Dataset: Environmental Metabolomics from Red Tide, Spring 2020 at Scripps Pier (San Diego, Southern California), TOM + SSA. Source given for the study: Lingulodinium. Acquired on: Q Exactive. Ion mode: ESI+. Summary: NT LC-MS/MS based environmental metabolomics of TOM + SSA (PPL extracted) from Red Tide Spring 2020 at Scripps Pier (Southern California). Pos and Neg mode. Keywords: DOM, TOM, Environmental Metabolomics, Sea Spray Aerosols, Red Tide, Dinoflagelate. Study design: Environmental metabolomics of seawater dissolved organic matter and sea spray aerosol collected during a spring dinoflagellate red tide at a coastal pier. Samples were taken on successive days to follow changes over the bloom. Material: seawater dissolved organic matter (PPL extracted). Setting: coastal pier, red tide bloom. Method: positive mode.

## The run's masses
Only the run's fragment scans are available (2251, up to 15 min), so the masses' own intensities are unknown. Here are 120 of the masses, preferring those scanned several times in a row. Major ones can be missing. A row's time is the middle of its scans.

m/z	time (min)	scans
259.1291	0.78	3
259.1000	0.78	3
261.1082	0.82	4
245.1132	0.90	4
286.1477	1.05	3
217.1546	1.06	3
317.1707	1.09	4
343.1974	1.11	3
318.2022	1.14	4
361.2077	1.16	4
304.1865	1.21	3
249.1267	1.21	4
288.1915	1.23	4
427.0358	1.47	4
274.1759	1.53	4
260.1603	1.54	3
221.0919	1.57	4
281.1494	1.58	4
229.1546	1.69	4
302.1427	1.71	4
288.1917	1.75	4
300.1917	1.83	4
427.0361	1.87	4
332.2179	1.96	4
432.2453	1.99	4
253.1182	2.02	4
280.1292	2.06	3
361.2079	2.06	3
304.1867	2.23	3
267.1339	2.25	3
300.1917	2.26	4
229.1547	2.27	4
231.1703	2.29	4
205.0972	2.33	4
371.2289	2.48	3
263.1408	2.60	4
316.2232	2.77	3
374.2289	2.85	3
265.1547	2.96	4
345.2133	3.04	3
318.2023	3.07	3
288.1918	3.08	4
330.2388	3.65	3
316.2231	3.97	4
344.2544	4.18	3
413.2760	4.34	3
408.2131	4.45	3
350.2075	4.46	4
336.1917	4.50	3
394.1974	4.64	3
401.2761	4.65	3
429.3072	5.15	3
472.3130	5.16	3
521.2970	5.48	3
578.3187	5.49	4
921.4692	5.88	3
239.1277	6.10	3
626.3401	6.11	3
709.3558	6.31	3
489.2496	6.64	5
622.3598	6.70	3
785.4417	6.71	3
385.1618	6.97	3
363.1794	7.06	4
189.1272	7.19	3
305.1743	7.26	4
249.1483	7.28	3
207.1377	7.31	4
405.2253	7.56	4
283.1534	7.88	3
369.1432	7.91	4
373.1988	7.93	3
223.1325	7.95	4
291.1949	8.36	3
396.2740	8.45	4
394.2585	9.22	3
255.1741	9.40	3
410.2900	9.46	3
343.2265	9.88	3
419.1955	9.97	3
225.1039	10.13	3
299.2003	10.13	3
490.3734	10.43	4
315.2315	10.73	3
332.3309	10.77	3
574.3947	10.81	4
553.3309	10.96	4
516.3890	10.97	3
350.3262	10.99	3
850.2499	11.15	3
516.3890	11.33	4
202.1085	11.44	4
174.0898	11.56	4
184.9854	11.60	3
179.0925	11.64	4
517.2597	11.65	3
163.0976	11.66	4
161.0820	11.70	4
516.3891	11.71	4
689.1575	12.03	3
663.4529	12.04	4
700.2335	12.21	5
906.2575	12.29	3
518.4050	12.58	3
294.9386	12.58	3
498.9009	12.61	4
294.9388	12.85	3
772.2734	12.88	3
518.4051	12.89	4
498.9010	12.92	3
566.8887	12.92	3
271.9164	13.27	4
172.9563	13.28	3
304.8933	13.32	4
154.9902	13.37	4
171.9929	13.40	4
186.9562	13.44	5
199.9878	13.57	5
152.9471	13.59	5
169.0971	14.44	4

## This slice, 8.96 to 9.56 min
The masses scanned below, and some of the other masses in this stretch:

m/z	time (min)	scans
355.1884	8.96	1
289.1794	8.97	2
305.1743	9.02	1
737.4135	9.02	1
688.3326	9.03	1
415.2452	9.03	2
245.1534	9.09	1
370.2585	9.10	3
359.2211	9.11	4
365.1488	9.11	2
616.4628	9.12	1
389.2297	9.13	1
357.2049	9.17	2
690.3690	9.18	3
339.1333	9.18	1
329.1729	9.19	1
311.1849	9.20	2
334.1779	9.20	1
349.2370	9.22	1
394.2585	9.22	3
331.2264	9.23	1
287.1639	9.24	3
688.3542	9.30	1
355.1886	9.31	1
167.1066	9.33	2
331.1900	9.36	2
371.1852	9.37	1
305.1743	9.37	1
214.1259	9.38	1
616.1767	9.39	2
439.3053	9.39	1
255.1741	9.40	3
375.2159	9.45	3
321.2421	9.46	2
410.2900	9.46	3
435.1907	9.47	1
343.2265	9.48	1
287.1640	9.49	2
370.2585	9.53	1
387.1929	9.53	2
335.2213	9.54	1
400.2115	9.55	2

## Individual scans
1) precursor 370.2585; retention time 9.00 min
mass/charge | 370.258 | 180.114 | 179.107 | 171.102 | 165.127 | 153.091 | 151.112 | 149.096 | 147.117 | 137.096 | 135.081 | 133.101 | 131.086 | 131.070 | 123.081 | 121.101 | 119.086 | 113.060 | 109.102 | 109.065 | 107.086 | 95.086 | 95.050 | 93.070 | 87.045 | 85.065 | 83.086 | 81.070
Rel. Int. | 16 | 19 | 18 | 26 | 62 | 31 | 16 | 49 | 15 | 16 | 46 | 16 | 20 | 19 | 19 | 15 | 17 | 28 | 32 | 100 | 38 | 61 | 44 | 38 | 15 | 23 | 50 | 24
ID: Ion C20H36NO5+, likely [M+NH4]+ of C20H32O5; structure open. (p = 0.95).
Assigned peaks: 370.258: precursor | 180.114: C11H16O2+• | 179.107: C11H15O2+ | 171.102: C9H15O3+ | 165.127: C11H17O+ | 153.091: C9H13O2+ | 151.112: C10H15O+ | 149.096: C10H13O+ | 147.117: C11H15+ | 137.096: C9H13O+ | 135.081: C9H11O+ | 133.101: C10H13+ | 131.086: C10H11+ | 131.070: C6H11O3+ | 123.081: C8H11O+ | 121.101: C9H13+ | 119.086: C9H11+ | 113.060: C6H9O2+ | 109.102: C8H13+ | 109.065: C7H9O+ | 107.086: C8H11+ | 95.086: C7H11+ | 95.050: C6H7O+ | 93.070: C7H9+ | 87.045: C4H7O2+ | 85.065: C5H9O+ | 83.086: C6H11+ | 81.070: C6H9+

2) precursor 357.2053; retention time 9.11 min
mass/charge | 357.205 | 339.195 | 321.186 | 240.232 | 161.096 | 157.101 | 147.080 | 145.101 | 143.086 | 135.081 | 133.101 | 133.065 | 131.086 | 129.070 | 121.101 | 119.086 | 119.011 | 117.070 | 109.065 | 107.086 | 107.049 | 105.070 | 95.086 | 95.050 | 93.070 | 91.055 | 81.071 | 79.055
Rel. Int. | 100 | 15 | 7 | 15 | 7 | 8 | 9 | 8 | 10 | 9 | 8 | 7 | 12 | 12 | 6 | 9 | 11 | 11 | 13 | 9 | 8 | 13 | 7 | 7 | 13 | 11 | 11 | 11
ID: Best ion formula, uncertain: C22H29O4+. (p = 0.84).
Assigned peaks: 357.205: precursor | 339.195: C22H27O3+ | 321.186: C22H25O2+ | 161.096: C11H13O+ | 157.101: C12H13+ | 147.080: C10H11O+ | 145.101: C11H13+ | 143.086: C11H11+ | 135.081: C9H11O+ | 133.101: C10H13+ | 133.065: C9H9O+ | 131.086: C10H11+ | 129.070: C10H9+ | 121.101: C9H13+ | 119.086: C9H11+ | 117.070: C9H9+ | 109.065: C7H9O+ | 107.086: C8H11+ | 107.049: C7H7O+ | 105.070: C8H9+ | 95.086: C7H11+ | 95.050: C6H7O+ | 93.070: C7H9+ | 91.055: C7H7+ | 81.071: C6H9+ | 79.055: C6H7+

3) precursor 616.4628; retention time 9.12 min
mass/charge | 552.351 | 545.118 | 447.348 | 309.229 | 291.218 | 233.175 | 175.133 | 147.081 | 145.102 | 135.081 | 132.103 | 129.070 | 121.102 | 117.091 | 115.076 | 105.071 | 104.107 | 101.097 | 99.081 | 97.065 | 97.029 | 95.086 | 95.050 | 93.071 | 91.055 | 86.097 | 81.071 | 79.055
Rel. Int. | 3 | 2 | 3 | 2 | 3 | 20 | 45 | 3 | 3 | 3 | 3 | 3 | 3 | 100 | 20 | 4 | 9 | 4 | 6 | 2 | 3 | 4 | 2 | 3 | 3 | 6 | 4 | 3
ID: [M+NH4]+ of C30H62O11: PPG (10), CC(O)COC(C)COC(C)COC(C)COC(C)COC(C)COC(C)COC(C)COC(C)COC(C)CO, or an isomer much like it. (p = 0.91). Likely class: Organooxygen compounds.
Assigned peaks: 233.175: C12H25O4+ | 175.133: C9H19O3+ | 117.091: C6H13O2+ | 115.076: C6H11O2+ | 99.081: C6H11O+ | 95.086: C7H11+ | 81.071: C6H9+
Ranked candidates for C30H62O11 [M+NH4]+: PPG (10), CC(O)COC(C)COC(C)COC(C)COC(C)COC(C)COC(C)COC(C)COC(C)COC(C)CO: 0.46 | CC(O)COC(C)COC(C)COC(C)COC(C)COCC(C)OCC(C)OCC(C)OCC(C)OCC(C)O: 0.10 | something else: 0.44

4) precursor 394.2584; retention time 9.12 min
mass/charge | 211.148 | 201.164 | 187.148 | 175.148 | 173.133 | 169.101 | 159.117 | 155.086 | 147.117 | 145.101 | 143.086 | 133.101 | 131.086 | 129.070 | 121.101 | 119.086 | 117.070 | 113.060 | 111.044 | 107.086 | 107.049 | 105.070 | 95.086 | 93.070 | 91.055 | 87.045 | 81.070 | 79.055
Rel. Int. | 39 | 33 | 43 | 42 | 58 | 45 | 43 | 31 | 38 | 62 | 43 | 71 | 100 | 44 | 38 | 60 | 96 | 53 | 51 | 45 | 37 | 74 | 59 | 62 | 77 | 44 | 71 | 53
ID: The ion is C22H36NO5+. (p = 1.00).
Assigned peaks: 211.148: C16H19+ | 201.164: C15H21+ | 187.148: C14H19+ | 175.148: C13H19+ | 173.133: C13H17+ | 169.101: C13H13+ | 159.117: C12H15+ | 155.086: C12H11+ | 147.117: C11H15+ | 145.101: C11H13+ | 143.086: C11H11+ | 133.101: C10H13+ | 131.086: C10H11+ | 129.070: C10H9+ | 121.101: C9H13+ | 119.086: C9H11+ | 117.070: C9H9+ | 113.060: C6H9O2+ | 111.044: C6H7O2+ | 107.086: C8H11+ | 107.049: C7H7O+ | 105.070: C8H9+ | 95.086: C7H11+ | 93.070: C7H9+ | 91.055: C7H7+ | 87.045: C4H7O2+ | 81.070: C6H9+ | 79.055: C6H7+

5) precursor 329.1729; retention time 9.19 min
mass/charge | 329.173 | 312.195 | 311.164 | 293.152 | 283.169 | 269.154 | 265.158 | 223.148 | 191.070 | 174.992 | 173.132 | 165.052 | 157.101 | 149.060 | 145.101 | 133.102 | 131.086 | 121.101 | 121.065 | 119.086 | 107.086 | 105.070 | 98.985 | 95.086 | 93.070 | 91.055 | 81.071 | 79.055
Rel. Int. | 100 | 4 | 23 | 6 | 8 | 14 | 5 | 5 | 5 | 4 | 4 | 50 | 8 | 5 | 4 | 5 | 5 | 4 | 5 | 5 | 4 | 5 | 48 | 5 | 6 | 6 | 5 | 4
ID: Mass differences fit H2O to 311.164, 2 H2O to 293.152. Low-mass fragments fit 173.132 C13H17+, 157.101 C12H13+, 145.101 C11H13+, 133.102 C10H13+, 131.086 C10H11+, 121.101 C9H13+, 121.065 C8H9O+, 119.086 C9H11+, 107.086 C8H11+, 105.070 C8H9+, 95.086 C7H11+, 93.070 C7H9+, 91.055 C7H7+, 81.071 C6H9+, 79.055 C6H7+. Formula: undetermined. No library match.

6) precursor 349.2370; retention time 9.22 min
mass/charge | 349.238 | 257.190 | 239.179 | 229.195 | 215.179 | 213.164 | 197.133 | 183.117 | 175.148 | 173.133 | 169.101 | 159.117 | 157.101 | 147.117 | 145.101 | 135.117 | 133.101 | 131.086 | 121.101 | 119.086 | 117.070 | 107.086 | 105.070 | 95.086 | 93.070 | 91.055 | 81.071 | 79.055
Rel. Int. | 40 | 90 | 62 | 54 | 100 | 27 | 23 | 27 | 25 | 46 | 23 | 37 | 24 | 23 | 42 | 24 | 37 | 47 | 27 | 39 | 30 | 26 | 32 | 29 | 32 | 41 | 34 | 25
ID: The ion is C21H33O4+. (p = 1.00).
Assigned peaks: 349.238: precursor | 257.190: C18H25O+ | 239.179: C18H23+ | 229.195: C17H25+ | 215.179: C16H23+ | 213.164: C16H21+ | 183.117: C14H15+ | 175.148: C13H19+ | 173.133: C13H17+ | 169.101: C13H13+ | 159.117: C12H15+ | 157.101: C12H13+ | 147.117: C11H15+ | 145.101: C11H13+ | 135.117: C10H15+ | 133.101: C10H13+ | 131.086: C10H11+ | 121.101: C9H13+ | 119.086: C9H11+ | 117.070: C9H9+ | 107.086: C8H11+ | 105.070: C8H9+ | 95.086: C7H11+ | 93.070: C7H9+ | 91.055: C7H7+ | 81.071: C6H9+ | 79.055: C6H7+

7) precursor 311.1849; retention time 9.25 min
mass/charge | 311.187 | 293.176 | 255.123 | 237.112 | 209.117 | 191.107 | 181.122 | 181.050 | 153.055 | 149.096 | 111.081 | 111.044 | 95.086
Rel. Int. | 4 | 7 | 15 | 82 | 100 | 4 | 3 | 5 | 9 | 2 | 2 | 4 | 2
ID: Ion C17H27O5+, likely [M+H]+ of C17H26O5; structure open. (p = 0.86).
Assigned peaks: 311.187: precursor | 255.123: C13H19O5+ | 237.112: C13H17O4+ | 209.117: C12H17O3+ | 191.107: C12H15O2+ | 181.050: C9H9O4+ | 153.055: C8H9O3+ | 111.044: C6H7O2+

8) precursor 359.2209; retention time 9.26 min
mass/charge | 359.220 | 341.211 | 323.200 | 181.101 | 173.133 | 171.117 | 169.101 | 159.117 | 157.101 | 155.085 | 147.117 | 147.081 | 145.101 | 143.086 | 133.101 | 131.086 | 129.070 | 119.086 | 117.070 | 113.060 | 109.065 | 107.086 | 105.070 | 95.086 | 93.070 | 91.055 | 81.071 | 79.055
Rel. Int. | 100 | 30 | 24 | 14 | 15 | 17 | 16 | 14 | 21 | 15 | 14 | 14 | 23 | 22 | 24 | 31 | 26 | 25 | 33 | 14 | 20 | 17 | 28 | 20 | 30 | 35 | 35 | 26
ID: Ion C22H31O4+, likely [M+H]+ of C22H30O4; structure open. (p = 0.95).
Assigned peaks: 359.220: precursor | 341.211: C22H29O3+ | 323.200: C22H27O2+ | 181.101: C14H13+ | 173.133: C13H17+ | 171.117: C13H15+ | 169.101: C13H13+ | 159.117: C12H15+ | 157.101: C12H13+ | 155.085: C12H11+ | 147.117: C11H15+ | 147.081: C10H11O+ | 145.101: C11H13+ | 143.086: C11H11+ | 133.101: C10H13+ | 131.086: C10H11+ | 129.070: C10H9+ | 119.086: C9H11+ | 117.070: C9H9+ | 113.060: C6H9O2+ | 109.065: C7H9O+ | 107.086: C8H11+ | 105.070: C8H9+ | 95.086: C7H11+ | 93.070: C7H9+ | 91.055: C7H7+ | 81.071: C6H9+ | 79.055: C6H7+
Ranked candidates for C22H30O4 [M+H]+: Canrenoic acid, CC12CCC(=O)C=C1C=CC1C2CCC2(C)C1CCC2(O)CCC(=O)O: 0.24 | 13-epi-13-J4-NeuroP, CCC1C(=O)C=CC1C=CC(O)CC=CCC=CCC=CCCC(=O)O: 0.04 | something else: 0.72

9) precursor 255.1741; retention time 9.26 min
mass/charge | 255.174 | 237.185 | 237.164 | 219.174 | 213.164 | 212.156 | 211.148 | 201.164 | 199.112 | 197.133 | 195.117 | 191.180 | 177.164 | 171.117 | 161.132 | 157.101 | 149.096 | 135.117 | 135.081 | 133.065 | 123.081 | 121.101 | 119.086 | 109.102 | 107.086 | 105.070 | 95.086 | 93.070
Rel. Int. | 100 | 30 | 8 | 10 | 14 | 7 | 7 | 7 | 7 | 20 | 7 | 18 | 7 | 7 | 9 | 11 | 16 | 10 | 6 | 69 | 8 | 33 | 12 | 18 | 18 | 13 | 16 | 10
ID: Best ion formula, uncertain: C18H23O+. (p = 0.89).
Assigned peaks: 255.174: precursor | 237.164: C18H21+ | 213.164: C16H21+ | 211.148: C16H19+ | 201.164: C15H21+ | 199.112: C14H15O+ | 197.133: C15H17+ | 195.117: C15H15+ | 171.117: C13H15+ | 161.132: C12H17+ | 157.101: C12H13+ | 149.096: C10H13O+ | 135.117: C10H15+ | 135.081: C9H11O+ | 133.065: C9H9O+ | 123.081: C8H11O+ | 121.101: C9H13+ | 119.086: C9H11+ | 109.102: C8H13+ | 107.086: C8H11+ | 105.070: C8H9+ | 95.086: C7H11+ | 93.070: C7H9+

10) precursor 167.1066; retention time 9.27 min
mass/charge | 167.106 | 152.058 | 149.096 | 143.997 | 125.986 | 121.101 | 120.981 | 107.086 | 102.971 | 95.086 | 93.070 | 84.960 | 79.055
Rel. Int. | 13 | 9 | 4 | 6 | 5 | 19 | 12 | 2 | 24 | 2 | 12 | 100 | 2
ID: Best ion formula, uncertain: C10H15O2+. Some main peaks are unassigned, so the spectrum may be mixed.

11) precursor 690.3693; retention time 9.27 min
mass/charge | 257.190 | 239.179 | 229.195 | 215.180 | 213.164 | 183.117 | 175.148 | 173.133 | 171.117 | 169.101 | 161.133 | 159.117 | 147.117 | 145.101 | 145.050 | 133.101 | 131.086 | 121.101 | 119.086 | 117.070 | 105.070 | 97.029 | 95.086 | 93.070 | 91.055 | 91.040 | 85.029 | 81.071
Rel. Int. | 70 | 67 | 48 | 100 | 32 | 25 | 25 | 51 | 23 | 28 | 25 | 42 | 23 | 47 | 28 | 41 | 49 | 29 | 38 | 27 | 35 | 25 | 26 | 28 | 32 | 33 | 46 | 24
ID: Best ion formula, uncertain: C33H56NO14+.
Assigned peaks: 257.190: C18H25O+ | 239.179: C18H23+ | 229.195: C17H25+ | 215.180: C16H23+ | 213.164: C16H21+ | 183.117: C14H15+ | 175.148: C13H19+ | 173.133: C13H17+ | 171.117: C13H15+ | 169.101: C13H13+ | 161.133: C12H17+ | 159.117: C12H15+ | 147.117: C11H15+ | 145.101: C11H13+ | 145.050: C6H9O4+ | 133.101: C10H13+ | 131.086: C10H11+ | 121.101: C9H13+ | 119.086: C9H11+ | 117.070: C9H9+ | 105.070: C8H9+ | 97.029: C5H5O2+ | 95.086: C7H11+ | 93.070: C7H9+ | 91.055: C7H7+ | 91.040: C3H7O3+ | 85.029: C4H5O2+ | 81.071: C6H9+

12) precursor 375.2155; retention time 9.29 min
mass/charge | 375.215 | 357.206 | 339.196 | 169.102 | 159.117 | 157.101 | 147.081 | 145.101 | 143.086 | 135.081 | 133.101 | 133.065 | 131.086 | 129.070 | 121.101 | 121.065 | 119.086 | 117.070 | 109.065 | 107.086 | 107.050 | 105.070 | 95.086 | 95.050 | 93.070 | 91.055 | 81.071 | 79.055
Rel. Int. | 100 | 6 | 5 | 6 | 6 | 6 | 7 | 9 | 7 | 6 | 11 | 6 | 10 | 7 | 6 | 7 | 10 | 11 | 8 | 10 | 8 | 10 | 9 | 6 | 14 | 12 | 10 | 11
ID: The ion is C22H31O5+. (p = 1.00).
Assigned peaks: 375.215: precursor | 357.206: C22H29O4+ | 339.196: C22H27O3+ | 169.102: C13H13+ | 159.117: C12H15+ | 157.101: C12H13+ | 147.081: C10H11O+ | 145.101: C11H13+ | 143.086: C11H11+ | 135.081: C9H11O+ | 133.101: C10H13+ | 133.065: C9H9O+ | 131.086: C10H11+ | 129.070: C10H9+ | 121.101: C9H13+ | 121.065: C8H9O+ | 119.086: C9H11+ | 117.070: C9H9+ | 109.065: C7H9O+ | 107.086: C8H11+ | 107.050: C7H7O+ | 105.070: C8H9+ | 95.086: C7H11+ | 95.050: C6H7O+ | 93.070: C7H9+ | 91.055: C7H7+ | 81.071: C6H9+ | 79.055: C6H7+

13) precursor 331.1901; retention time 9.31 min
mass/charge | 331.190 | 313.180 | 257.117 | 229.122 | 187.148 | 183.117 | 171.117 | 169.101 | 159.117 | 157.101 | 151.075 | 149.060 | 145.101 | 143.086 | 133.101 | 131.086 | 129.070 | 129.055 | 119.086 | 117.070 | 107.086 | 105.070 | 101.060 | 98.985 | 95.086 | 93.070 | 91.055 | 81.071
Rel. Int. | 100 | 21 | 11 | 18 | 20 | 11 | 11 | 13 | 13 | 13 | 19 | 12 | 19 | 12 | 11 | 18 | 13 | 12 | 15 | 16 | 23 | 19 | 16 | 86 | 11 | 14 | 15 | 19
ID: The ion is C20H27O4+. (p = 0.99).
Assigned peaks: 331.190: precursor | 313.180: C20H25O3+ | 257.117: C16H17O3+ | 229.122: C15H17O2+ | 187.148: C14H19+ | 183.117: C14H15+ | 171.117: C13H15+ | 169.101: C13H13+ | 159.117: C12H15+ | 157.101: C12H13+ | 151.075: C9H11O2+ | 149.060: C9H9O2+ | 145.101: C11H13+ | 143.086: C11H11+ | 133.101: C10H13+ | 131.086: C10H11+ | 129.070: C10H9+ | 129.055: C6H9O3+ | 119.086: C9H11+ | 117.070: C9H9+ | 107.086: C8H11+ | 105.070: C8H9+ | 101.060: C5H9O2+ | 95.086: C7H11+ | 93.070: C7H9+ | 91.055: C7H7+ | 81.071: C6H9+

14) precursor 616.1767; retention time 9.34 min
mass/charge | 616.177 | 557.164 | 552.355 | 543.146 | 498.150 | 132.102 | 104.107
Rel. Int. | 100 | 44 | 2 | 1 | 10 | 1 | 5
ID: Low-mass fragments fit 104.107 C5H14NO+. Formula candidates: C28H30N3O13+, score 0.32. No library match.

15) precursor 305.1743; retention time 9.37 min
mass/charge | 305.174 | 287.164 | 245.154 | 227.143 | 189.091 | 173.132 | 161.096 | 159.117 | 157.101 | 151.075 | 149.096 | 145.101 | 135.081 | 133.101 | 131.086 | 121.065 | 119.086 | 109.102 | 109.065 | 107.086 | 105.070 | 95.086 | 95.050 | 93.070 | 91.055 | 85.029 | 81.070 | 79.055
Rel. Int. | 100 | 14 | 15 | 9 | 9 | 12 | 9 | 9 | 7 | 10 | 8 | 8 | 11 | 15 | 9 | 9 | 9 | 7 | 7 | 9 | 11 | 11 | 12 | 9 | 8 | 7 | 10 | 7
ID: The ion is C18H25O4+. (p = 0.99).
Assigned peaks: 305.174: precursor | 287.164: C18H23O3+ | 245.154: C16H21O2+ | 227.143: C16H19O+ | 189.091: C12H13O2+ | 173.132: C13H17+ | 161.096: C11H13O+ | 159.117: C12H15+ | 157.101: C12H13+ | 151.075: C9H11O2+ | 149.096: C10H13O+ | 145.101: C11H13+ | 135.081: C9H11O+ | 133.101: C10H13+ | 131.086: C10H11+ | 121.065: C8H9O+ | 119.086: C9H11+ | 109.102: C8H13+ | 109.065: C7H9O+ | 107.086: C8H11+ | 105.070: C8H9+ | 95.086: C7H11+ | 95.050: C6H7O+ | 93.070: C7H9+ | 91.055: C7H7+ | 85.029: C4H5O2+ | 81.070: C6H9+ | 79.055: C6H7+

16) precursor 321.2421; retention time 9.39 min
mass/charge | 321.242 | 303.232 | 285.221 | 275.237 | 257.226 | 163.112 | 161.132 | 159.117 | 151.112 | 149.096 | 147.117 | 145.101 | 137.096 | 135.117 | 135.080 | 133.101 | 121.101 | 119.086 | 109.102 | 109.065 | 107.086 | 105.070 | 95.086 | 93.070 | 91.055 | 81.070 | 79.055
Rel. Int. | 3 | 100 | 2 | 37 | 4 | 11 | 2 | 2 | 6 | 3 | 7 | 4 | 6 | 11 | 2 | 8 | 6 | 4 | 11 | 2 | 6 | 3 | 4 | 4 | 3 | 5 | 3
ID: Ion C20H33O3+, likely [M+H]+ of C20H32O3; structure open. (p = 0.90).
Assigned peaks: 321.242: precursor | 303.232: C20H31O2+ | 275.237: C19H31O+ | 163.112: C11H15O+ | 151.112: C10H15O+ | 147.117: C11H15+ | 137.096: C9H13O+ | 135.117: C10H15+ | 133.101: C10H13+ | 121.101: C9H13+ | 109.102: C8H13+ | 107.086: C8H11+ | 95.086: C7H11+ | 93.070: C7H9+ | 81.070: C6H9+
Ranked candidates for C20H32O3 [M+H]+: 12,15-Epoxy-13,14-dimethyloctadeca-12,14,16-trienoic acid, CC=Cc1oc(CCCCCCCCCCC(=O)O)c(C)c1C: 0.41 | 6-Oxocativic acid, CC1=CC(=O)C2C(C)(C)CCCC2(C)C1CCC(C)CC(=O)O: 0.06 | something else: 0.53

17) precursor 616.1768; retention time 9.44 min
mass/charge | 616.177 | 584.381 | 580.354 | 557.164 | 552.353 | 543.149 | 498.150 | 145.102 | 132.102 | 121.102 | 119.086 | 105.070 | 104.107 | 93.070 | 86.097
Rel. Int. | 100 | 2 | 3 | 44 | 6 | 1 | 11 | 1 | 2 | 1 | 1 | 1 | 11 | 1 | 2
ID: Low-mass fragments fit 104.107 C5H14NO+. Formula candidates: C28H30N3O13+, score 0.27. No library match.

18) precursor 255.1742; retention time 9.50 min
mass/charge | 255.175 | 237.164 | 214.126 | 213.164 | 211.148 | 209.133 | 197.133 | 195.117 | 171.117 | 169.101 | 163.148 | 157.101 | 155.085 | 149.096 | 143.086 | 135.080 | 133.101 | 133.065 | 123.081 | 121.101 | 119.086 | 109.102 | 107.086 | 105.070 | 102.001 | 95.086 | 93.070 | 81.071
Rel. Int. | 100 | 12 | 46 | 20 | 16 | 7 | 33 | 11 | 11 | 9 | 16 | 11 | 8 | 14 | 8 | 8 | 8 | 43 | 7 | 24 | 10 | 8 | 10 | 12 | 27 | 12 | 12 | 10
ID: The ion is C18H23O+. (p = 0.94).
Assigned peaks: 255.175: precursor | 237.164: C18H21+ | 213.164: C16H21+ | 211.148: C16H19+ | 209.133: C16H17+ | 197.133: C15H17+ | 195.117: C15H15+ | 171.117: C13H15+ | 169.101: C13H13+ | 163.148: C12H19+ | 157.101: C12H13+ | 155.085: C12H11+ | 149.096: C10H13O+ | 143.086: C11H11+ | 135.080: C9H11O+ | 133.101: C10H13+ | 133.065: C9H9O+ | 123.081: C8H11O+ | 121.101: C9H13+ | 119.086: C9H11+ | 109.102: C8H13+ | 107.086: C8H11+ | 105.070: C8H9+ | 95.086: C7H11+ | 93.070: C7H9+ | 81.071: C6H9+

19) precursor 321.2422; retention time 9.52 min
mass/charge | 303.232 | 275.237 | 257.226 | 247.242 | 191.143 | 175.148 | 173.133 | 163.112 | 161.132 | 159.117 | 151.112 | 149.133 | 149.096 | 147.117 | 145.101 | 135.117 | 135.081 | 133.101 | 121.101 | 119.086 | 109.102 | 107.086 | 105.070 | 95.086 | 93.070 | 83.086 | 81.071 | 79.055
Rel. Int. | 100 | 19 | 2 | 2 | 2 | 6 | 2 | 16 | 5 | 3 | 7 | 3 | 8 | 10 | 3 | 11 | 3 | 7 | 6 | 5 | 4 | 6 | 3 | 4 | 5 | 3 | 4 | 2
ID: Ion C20H33O3+, likely [M+H]+ of C20H32O3; structure open. (p = 0.90).
Assigned peaks: 303.232: C20H31O2+ | 275.237: C19H31O+ | 175.148: C13H19+ | 163.112: C11H15O+ | 161.132: C12H17+ | 151.112: C10H15O+ | 149.096: C10H13O+ | 147.117: C11H15+ | 135.117: C10H15+ | 133.101: C10H13+ | 121.101: C9H13+ | 119.086: C9H11+ | 107.086: C8H11+ | 95.086: C7H11+ | 93.070: C7H9+ | 81.071: C6H9+
Ranked candidates for C20H32O3 [M+H]+: 12,15-Epoxy-13,14-dimethyloctadeca-12,14,16-trienoic acid, CC=Cc1oc(CCCCCCCCCCC(=O)O)c(C)c1C: 0.41 | 6-Oxocativic acid, CC1=CC(=O)C2C(C)(C)CCCC2(C)C1CCC(C)CC(=O)O: 0.06 | something else: 0.53

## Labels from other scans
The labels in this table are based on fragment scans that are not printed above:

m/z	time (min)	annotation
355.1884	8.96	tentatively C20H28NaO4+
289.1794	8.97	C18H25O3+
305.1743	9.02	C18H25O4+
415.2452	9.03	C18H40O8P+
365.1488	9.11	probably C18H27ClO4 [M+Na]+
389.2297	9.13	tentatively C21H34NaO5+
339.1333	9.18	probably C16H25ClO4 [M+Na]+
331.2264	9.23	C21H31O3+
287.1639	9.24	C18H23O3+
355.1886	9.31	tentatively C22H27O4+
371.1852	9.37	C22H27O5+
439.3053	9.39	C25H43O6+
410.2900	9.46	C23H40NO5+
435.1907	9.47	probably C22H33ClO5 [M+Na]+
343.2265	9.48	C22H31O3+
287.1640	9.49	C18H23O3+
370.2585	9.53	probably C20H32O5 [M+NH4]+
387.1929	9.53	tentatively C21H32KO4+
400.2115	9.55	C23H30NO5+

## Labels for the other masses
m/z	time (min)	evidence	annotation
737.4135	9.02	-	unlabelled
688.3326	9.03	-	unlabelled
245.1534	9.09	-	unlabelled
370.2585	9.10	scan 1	probably C20H32O5 [M+NH4]+
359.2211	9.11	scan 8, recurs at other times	probably C22H30O4 [M+H]+ (perhaps background, or a peak's tail)
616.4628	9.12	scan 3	PPG (10) or an isomer, C30H62O11 [M+NH4]+, usually a lab contaminant
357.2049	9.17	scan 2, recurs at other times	tentatively C22H29O4+ (perhaps background, or a peak's tail)
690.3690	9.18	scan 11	tentatively C33H56NO14+
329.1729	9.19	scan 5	unlabelled
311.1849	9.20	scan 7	probably C17H26O5 [M+H]+
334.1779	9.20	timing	probably [M+NH4]+ of the molecule that gives 339.1333 (C16H25ClO4)
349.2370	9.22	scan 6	C21H33O4+
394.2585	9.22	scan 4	C22H36NO5+
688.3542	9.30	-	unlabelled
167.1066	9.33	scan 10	tentatively C10H15O2+ (the spectrum may be mixed)
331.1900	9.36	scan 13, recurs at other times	C20H27O4+ (perhaps background, or a peak's tail)
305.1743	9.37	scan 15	C18H25O4+
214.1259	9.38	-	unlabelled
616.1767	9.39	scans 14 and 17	unlabelled
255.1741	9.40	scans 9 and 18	tentatively C18H23O+
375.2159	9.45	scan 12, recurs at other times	C22H31O5+ (perhaps background, or a peak's tail)
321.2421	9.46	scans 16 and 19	probably C20H32O3 [M+H]+
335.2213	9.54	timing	probably [M+H-H2O]+ of the molecule that gives 370.2585 (C20H32O5)

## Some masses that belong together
- At 9.18 min, 2 masses probably come from one molecule, C16H25ClO4: 339.1333 [M+Na]+ and 334.1779 [M+NH4]+.
- At 9.53 min, 2 masses probably come from one molecule, C20H32O5: 370.2585 [M+NH4]+ and 335.2213 [M+H-H2O]+.